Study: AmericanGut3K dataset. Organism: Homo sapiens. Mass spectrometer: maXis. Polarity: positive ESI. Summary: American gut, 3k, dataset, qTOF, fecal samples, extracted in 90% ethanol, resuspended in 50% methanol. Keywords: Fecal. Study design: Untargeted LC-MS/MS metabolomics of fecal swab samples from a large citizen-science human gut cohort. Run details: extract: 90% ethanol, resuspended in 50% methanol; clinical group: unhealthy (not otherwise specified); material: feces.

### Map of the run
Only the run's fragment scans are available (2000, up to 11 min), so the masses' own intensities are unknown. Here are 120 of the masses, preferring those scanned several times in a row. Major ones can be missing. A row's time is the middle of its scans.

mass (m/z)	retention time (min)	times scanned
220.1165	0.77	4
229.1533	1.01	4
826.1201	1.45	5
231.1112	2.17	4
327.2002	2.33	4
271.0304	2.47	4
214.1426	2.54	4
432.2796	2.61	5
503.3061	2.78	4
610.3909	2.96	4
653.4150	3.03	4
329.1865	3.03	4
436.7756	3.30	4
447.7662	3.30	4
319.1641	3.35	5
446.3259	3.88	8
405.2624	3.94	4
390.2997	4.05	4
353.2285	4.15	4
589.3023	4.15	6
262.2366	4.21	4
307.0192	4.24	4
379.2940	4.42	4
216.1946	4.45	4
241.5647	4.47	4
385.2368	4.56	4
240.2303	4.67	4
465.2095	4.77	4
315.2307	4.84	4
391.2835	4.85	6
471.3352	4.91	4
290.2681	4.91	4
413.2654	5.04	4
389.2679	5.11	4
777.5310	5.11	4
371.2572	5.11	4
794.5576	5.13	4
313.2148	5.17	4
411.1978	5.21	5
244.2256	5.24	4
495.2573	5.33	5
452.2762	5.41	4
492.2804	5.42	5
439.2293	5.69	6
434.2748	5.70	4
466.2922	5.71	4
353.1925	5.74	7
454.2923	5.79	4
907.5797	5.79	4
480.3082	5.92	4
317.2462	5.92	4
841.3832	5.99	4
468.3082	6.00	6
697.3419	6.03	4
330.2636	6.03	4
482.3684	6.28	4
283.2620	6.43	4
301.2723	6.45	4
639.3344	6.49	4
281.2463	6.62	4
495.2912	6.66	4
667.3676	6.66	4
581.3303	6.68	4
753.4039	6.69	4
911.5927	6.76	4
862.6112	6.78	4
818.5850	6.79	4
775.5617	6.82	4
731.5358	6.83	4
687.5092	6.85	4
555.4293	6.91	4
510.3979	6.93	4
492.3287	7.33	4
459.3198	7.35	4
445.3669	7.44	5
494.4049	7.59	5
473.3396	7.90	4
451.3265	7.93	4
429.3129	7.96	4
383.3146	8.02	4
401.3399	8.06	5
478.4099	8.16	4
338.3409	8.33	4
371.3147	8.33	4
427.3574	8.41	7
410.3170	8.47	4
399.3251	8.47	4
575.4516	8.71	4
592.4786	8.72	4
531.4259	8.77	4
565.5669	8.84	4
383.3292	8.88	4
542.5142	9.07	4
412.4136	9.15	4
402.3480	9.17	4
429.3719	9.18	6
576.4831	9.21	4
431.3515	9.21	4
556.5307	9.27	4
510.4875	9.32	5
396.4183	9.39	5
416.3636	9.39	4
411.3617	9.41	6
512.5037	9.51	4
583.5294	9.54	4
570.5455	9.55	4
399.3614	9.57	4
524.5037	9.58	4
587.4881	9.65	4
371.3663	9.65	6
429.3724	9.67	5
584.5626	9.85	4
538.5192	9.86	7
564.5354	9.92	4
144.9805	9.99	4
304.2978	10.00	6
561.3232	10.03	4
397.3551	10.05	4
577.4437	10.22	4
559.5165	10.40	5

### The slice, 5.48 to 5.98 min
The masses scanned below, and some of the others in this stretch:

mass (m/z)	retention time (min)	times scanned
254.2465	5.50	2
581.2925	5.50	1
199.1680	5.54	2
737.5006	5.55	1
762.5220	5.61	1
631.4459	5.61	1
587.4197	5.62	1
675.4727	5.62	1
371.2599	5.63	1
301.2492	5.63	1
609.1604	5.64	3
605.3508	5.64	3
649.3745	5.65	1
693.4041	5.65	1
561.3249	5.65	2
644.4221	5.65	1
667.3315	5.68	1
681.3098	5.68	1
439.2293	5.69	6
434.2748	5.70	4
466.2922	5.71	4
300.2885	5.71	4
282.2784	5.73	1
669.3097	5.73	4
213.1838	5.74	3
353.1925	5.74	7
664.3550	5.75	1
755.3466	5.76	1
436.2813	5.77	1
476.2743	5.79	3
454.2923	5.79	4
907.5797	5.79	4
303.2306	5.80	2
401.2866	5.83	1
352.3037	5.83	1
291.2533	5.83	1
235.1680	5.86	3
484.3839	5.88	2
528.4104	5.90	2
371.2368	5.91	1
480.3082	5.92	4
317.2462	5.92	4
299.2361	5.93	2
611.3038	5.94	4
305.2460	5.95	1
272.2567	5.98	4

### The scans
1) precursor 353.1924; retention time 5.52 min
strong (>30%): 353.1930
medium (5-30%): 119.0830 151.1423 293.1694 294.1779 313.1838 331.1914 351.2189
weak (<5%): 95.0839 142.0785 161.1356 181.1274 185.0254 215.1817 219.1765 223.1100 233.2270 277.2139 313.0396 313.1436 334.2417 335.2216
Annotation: Ion formula probably C17H30NaO6+.

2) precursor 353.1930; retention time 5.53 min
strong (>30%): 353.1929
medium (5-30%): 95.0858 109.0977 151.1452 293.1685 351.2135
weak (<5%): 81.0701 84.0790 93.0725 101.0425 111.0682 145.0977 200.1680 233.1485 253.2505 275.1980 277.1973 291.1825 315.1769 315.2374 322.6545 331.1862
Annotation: Neutral losses: C2H4O2 to 293.1685. Small ions: 95.0858 C7H11+, 84.0790 C5H10N+, 81.0701 C6H9+. Possible markers: 84.0790 (lysine or pipecolate immonium).

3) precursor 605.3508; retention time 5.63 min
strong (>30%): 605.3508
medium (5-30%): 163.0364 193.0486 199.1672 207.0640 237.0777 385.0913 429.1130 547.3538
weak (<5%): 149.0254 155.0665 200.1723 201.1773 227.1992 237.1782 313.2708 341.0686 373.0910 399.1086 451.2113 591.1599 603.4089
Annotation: Ion formula C28H54NaO12+; adduct and structure open. A better scan would help confirm this.

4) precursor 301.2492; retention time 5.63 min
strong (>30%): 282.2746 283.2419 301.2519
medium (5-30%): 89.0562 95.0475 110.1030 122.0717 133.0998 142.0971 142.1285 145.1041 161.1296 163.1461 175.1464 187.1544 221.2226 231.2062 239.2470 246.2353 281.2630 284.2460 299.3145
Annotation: Ion formula probably C21H33O+. A better scan would help confirm this.

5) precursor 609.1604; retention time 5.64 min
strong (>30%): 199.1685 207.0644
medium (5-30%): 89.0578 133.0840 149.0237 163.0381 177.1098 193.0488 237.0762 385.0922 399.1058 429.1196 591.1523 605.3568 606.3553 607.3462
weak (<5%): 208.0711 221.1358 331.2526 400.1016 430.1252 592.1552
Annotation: Ion C31H29O13+, likely [M+H]+ of C31H28O13; structure open.

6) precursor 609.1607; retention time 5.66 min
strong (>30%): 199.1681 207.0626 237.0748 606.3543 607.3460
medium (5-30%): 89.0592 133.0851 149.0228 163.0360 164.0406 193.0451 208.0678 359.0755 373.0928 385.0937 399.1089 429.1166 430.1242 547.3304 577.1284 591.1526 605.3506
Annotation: Ion C31H29O13+, likely [M+H]+ of C31H28O13; structure open.

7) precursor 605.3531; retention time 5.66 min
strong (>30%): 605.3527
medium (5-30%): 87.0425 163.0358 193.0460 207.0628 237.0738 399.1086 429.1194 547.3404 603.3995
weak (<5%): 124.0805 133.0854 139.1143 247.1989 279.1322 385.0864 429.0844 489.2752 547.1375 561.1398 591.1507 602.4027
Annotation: Small ions: 133.0854 C6H13O3+, 87.0425 C4H7O2+. Possible markers: 133.0854 (polyethylene glycol unit).

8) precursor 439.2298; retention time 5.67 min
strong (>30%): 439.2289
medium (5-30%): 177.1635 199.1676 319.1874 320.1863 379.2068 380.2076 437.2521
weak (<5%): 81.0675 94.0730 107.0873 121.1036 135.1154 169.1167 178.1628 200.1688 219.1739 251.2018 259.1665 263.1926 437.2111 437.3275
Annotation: Ion formula C21H36NaO8+; adduct and structure open. A better scan would help confirm this.

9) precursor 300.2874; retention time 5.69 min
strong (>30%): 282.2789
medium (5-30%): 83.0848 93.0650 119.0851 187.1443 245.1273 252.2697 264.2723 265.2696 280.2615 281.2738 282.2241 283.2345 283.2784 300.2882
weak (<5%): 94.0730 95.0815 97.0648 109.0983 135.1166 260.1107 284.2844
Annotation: Ion C18H38NO2+, likely [M+H]+ of C18H37NO2; structure open. (p = 0.88).
Fragment ions: 83.0848 C6H11+; 97.0648 C6H9O+; 119.0851 C9H11+; 282.2789 C18H36NO+ (loss of H2O); 300.2882 C18H38NO2+ precursor

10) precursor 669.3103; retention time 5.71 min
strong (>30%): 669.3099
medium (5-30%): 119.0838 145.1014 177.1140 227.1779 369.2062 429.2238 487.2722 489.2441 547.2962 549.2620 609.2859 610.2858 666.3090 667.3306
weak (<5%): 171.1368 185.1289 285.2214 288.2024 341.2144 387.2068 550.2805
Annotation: Neutral losses: C2H4O2 to 609.2859, C6H12O6 to 489.2441.

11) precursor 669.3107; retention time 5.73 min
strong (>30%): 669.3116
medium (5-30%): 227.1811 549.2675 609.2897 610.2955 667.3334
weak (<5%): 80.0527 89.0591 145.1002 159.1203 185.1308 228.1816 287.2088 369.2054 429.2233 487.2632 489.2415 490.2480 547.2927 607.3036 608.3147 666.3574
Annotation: Neutral losses: C2H4O2 to 609.2897, C6H12O6 to 489.2415. Small ions: 145.1002 C11H13+, 89.0591 C4H9O2+.

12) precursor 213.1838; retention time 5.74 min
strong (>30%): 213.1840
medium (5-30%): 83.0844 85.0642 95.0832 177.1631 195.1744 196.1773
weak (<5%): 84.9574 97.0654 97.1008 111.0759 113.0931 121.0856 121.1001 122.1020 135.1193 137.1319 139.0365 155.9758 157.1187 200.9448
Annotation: Ion C13H25O2+, likely [M+H]+ of C13H24O2; structure open.

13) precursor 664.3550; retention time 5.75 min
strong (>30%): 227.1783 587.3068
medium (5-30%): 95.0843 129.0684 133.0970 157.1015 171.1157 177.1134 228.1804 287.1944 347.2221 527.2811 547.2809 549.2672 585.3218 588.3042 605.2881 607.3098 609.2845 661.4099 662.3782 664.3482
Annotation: Ion formula probably C31H54NO14+. This ion alone may not settle the call. (p = 0.73).
Fragment ions: 95.0843 C7H11+; 129.0684 C10H9+; 171.1157 C13H15+; 227.1783 C17H23+; 527.2811 C27H43O10+; 547.2809 C30H43O9+; 549.2672 C29H41O10+; 585.3218 C30H49O11+ (loss of CH5NO3); 664.3482 C31H54NO14+ precursor

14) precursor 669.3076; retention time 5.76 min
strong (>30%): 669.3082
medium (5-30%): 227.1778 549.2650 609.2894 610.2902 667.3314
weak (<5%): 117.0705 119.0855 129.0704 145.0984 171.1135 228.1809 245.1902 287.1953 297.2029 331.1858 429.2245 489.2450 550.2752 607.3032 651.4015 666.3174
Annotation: Ion formula probably C31H50NaO14+. (p = 0.71).
Fragment ions: 119.0855 C9H11+; 227.1778 C17H23+; 287.1953 C17H28NaO2+; 489.2450 C25H38NaO8+; 607.3032 C30H48NaO11+ (loss of CH2O3); 609.2894 C31H45O12+; 669.3082 C31H50NaO14+ precursor

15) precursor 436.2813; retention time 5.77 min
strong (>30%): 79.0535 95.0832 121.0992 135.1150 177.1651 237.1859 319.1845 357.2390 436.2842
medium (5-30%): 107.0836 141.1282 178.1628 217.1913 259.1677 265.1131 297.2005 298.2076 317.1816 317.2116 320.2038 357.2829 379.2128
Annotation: Small ions: 79.0535 C6H7+.

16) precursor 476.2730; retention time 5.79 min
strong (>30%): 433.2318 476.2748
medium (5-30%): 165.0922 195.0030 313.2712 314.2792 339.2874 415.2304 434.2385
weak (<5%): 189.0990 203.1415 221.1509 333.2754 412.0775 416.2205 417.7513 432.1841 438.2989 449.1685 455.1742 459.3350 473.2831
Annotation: Tentatively the lipid LPE 16:0 (C21H44NO7P, [M+Na]+). (p = 0.52).
Fragment ions: 203.1415 C14H19O+; 313.2712 C19H37O3+; 333.2754 C20H38NaO2+; 433.2318 C19H39NaO7P+ (loss of C2H5N); 476.2748 C21H44NNaO7P+ precursor

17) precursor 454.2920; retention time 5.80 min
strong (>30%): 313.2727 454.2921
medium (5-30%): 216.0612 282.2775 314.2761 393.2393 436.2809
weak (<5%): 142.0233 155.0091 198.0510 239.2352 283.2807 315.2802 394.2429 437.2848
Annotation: Comes out with scan 16, and together they fit one molecule, C21H44NO7P, as [M+Na]+ there and [M+H]+ here. LPE 16:0, C21H44NO7P, [M+H]+; lysophosphatidylethanolamine by its class-specific fragments.
Fragment ions: 216.0612 C5H15NO6P+; 282.2775 C18H36NO+; 313.2727 C19H37O3+; 393.2393 C19H38O6P+ (loss of C2H7NO); 436.2809 C21H43NO6P+ (loss of H2O); 454.2921 C21H45NO7P+ precursor

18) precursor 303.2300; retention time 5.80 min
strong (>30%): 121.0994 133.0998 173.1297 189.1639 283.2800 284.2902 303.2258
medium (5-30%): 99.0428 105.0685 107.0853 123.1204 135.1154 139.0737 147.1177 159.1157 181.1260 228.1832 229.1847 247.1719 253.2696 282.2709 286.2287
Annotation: Small ions: 159.1157 C12H15+, 135.1154 C10H15+, 133.0998 C10H13+, 107.0853 C8H11+.

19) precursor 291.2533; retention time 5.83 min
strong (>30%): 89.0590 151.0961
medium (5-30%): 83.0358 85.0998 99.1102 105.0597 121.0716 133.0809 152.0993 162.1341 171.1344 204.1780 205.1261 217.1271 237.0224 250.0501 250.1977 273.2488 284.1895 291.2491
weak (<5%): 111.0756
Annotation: [M+H]+ of C16H34O4; a weak lead is 2-[2-(2-decoxyethoxy)ethoxy]ethanol, CCCCCCCCCCOCCOCCOCCO or something close to it. (p = 0.52).
Fragment ions: 85.0998 C6H13+; 151.0961 C6H15O4+; 291.2491 C16H35O4+ precursor

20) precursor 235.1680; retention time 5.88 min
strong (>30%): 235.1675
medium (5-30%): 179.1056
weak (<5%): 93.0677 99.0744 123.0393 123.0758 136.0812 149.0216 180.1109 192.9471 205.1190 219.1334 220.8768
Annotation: Ion C15H23O2+, likely [M+H]+ of C15H22O2; structure open. A better scan would help confirm this. (p = 0.85).
Fragment ions: 179.1056 C11H15O2+ (loss of C4H8); 205.1190 C13H17O2+ (loss of C2H6); 235.1675 C15H23O2+ precursor

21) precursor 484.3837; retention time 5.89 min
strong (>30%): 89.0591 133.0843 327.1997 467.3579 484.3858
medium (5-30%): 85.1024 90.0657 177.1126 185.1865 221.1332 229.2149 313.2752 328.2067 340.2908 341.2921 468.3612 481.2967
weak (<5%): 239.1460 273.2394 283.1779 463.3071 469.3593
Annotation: Small ions: 89.0591 C4H9O2+. Possible markers: 89.0591 (polyethylene glycol unit). Ranked ion formulas (unconfirmed): C23H55N3O5P+ 0.24.

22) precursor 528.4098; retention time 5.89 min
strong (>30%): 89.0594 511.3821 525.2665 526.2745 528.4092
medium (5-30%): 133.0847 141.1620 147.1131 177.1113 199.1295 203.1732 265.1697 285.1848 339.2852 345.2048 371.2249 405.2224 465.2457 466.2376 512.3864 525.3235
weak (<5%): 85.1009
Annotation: Ion C26H58NO9+, likely [M+NH4]+ of C26H54O9; structure open.

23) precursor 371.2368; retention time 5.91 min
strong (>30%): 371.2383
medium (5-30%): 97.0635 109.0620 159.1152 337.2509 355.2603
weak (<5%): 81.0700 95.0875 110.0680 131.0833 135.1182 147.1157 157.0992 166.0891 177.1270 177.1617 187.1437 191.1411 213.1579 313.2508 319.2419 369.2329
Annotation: Small ions: 159.1152 C12H15+, 147.1157 C11H15+, 81.0700 C6H9+.

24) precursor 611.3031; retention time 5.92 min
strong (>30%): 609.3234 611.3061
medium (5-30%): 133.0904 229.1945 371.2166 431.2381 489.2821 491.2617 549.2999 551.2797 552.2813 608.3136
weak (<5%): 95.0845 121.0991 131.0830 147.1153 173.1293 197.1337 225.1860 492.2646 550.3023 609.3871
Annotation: Neutral losses: C2H4O2 to 551.2797, C6H12O6 to 431.2381. Small ions: 147.1153 C11H15+, 95.0845 C7H11+.

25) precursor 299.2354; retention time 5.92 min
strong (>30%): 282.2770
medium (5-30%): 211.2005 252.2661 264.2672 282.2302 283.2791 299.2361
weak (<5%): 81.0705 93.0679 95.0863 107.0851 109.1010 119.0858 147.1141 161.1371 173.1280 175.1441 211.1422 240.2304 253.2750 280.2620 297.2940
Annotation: Ion formula probably C21H31O+. This ion alone may not settle the call. Much of the strong signal is not assigned to this ion.

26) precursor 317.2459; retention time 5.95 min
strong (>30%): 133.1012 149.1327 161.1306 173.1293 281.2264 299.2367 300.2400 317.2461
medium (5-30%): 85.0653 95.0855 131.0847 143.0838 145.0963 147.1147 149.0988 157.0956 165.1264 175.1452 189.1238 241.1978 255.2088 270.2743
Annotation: Ion C21H33O2+, likely [M+H]+ of C21H32O2; structure open. (p = 0.85).
Structure candidates for C21H32O2 [M+H]+, most likely first: 5beta-pregnan-3,20-dione, CC(=O)C1CCC2C3CCC4CC(=O)CCC4(C)C3CCC12C, p=0.47; CC(=O)C1CCC2C3CC(=O)C4CCCCC4(C)C3CCC12C, p=0.07; CC(=O)C1CCC2C3CCC4CCCC(=O)C4(C)C3CCC12C, p=0.05; CC(=O)C1CCC2C3CCC4CCCCC4(C)C3CC(=O)C12C, p=0.03; other, p=0.38
Fragment ions: 85.0653 C5H9O+; 95.0855 C7H11+; 131.0847 C10H11+; 133.1012 C10H13+; 143.0838 C11H11+; 147.1147 C11H15+; 161.1306 C12H17+; 165.1264 C11H17O+; 175.1452 C13H19+; 255.2088 C19H27+ (loss of C2H6O2); 299.2367 C21H31O+ (loss of H2O); 317.2461 C21H33O2+ precursor

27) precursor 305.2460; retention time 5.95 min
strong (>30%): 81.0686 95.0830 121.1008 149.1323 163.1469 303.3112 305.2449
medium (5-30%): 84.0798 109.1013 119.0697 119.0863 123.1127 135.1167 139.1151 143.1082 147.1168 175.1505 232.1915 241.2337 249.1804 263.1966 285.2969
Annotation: Neutral losses: C3H6 to 263.1966, C4H8 to 249.1804. Small ions: 163.1469 C12H19+, 149.1323 C11H17+, 147.1168 C11H15+, 135.1167 C10H15+, 121.1008 C9H13+, 109.1013 C8H13+, 84.0798 C5H10N+. Possible markers: 84.0798 (lysine or pipecolate immonium).

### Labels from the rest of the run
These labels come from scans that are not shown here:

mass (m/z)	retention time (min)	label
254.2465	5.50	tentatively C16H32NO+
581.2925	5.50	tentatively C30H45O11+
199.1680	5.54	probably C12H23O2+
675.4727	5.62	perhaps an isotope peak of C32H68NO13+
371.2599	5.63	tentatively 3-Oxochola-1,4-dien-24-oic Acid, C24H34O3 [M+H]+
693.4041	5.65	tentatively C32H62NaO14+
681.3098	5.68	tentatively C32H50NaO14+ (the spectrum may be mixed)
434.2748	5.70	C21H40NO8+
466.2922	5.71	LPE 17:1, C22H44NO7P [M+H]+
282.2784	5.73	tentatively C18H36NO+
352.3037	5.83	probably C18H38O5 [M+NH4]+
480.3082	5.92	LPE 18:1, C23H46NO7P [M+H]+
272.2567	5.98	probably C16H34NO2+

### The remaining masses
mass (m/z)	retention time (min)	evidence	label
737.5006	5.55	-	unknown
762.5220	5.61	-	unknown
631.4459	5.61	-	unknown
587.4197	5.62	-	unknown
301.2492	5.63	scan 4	tentatively C21H33O+
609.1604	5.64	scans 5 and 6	probably C31H28O13 [M+H]+
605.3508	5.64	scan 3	probably C28H54NaO12+
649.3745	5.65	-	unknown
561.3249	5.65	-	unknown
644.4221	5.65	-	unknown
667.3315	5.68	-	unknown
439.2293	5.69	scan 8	probably C21H36NaO8+
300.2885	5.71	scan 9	probably C18H37NO2 [M+H]+
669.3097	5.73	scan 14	tentatively C31H50NaO14+
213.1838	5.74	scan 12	probably C13H24O2 [M+H]+
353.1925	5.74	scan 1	tentatively C17H30NaO6+
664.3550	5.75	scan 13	tentatively C31H54NO14+
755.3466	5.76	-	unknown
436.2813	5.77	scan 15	unknown
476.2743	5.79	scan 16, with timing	probably [M+Na]+ of the molecule that gives 454.2923 (LPE 16:0)
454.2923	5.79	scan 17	LPE 16:0, C21H44NO7P [M+H]+
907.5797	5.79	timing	probably [2M+H]+ of the molecule that gives 454.2923 (LPE 16:0)
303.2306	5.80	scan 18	unknown
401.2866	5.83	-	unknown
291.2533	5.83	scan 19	tentatively 2-[2-(2-decoxyethoxy)ethoxy]ethanol or an isomer, C16H34O4 [M+H]+, usually a lab contaminant
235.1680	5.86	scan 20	probably C15H22O2 [M+H]+
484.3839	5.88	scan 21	unknown
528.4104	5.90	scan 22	probably C26H54O9 [M+NH4]+
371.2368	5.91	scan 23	unknown
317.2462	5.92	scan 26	probably C21H32O2 [M+H]+
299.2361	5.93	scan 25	tentatively C21H31O+ (the spectrum may be mixed)
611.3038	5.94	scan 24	unknown
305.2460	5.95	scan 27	unknown

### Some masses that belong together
- At 5.79 min, 3 masses probably come from one molecule, LPE 16:0 (C21H44NO7P): 454.2923 [M+H]+, 476.2743 [M+Na]+ and 907.5797 [2M+H]+.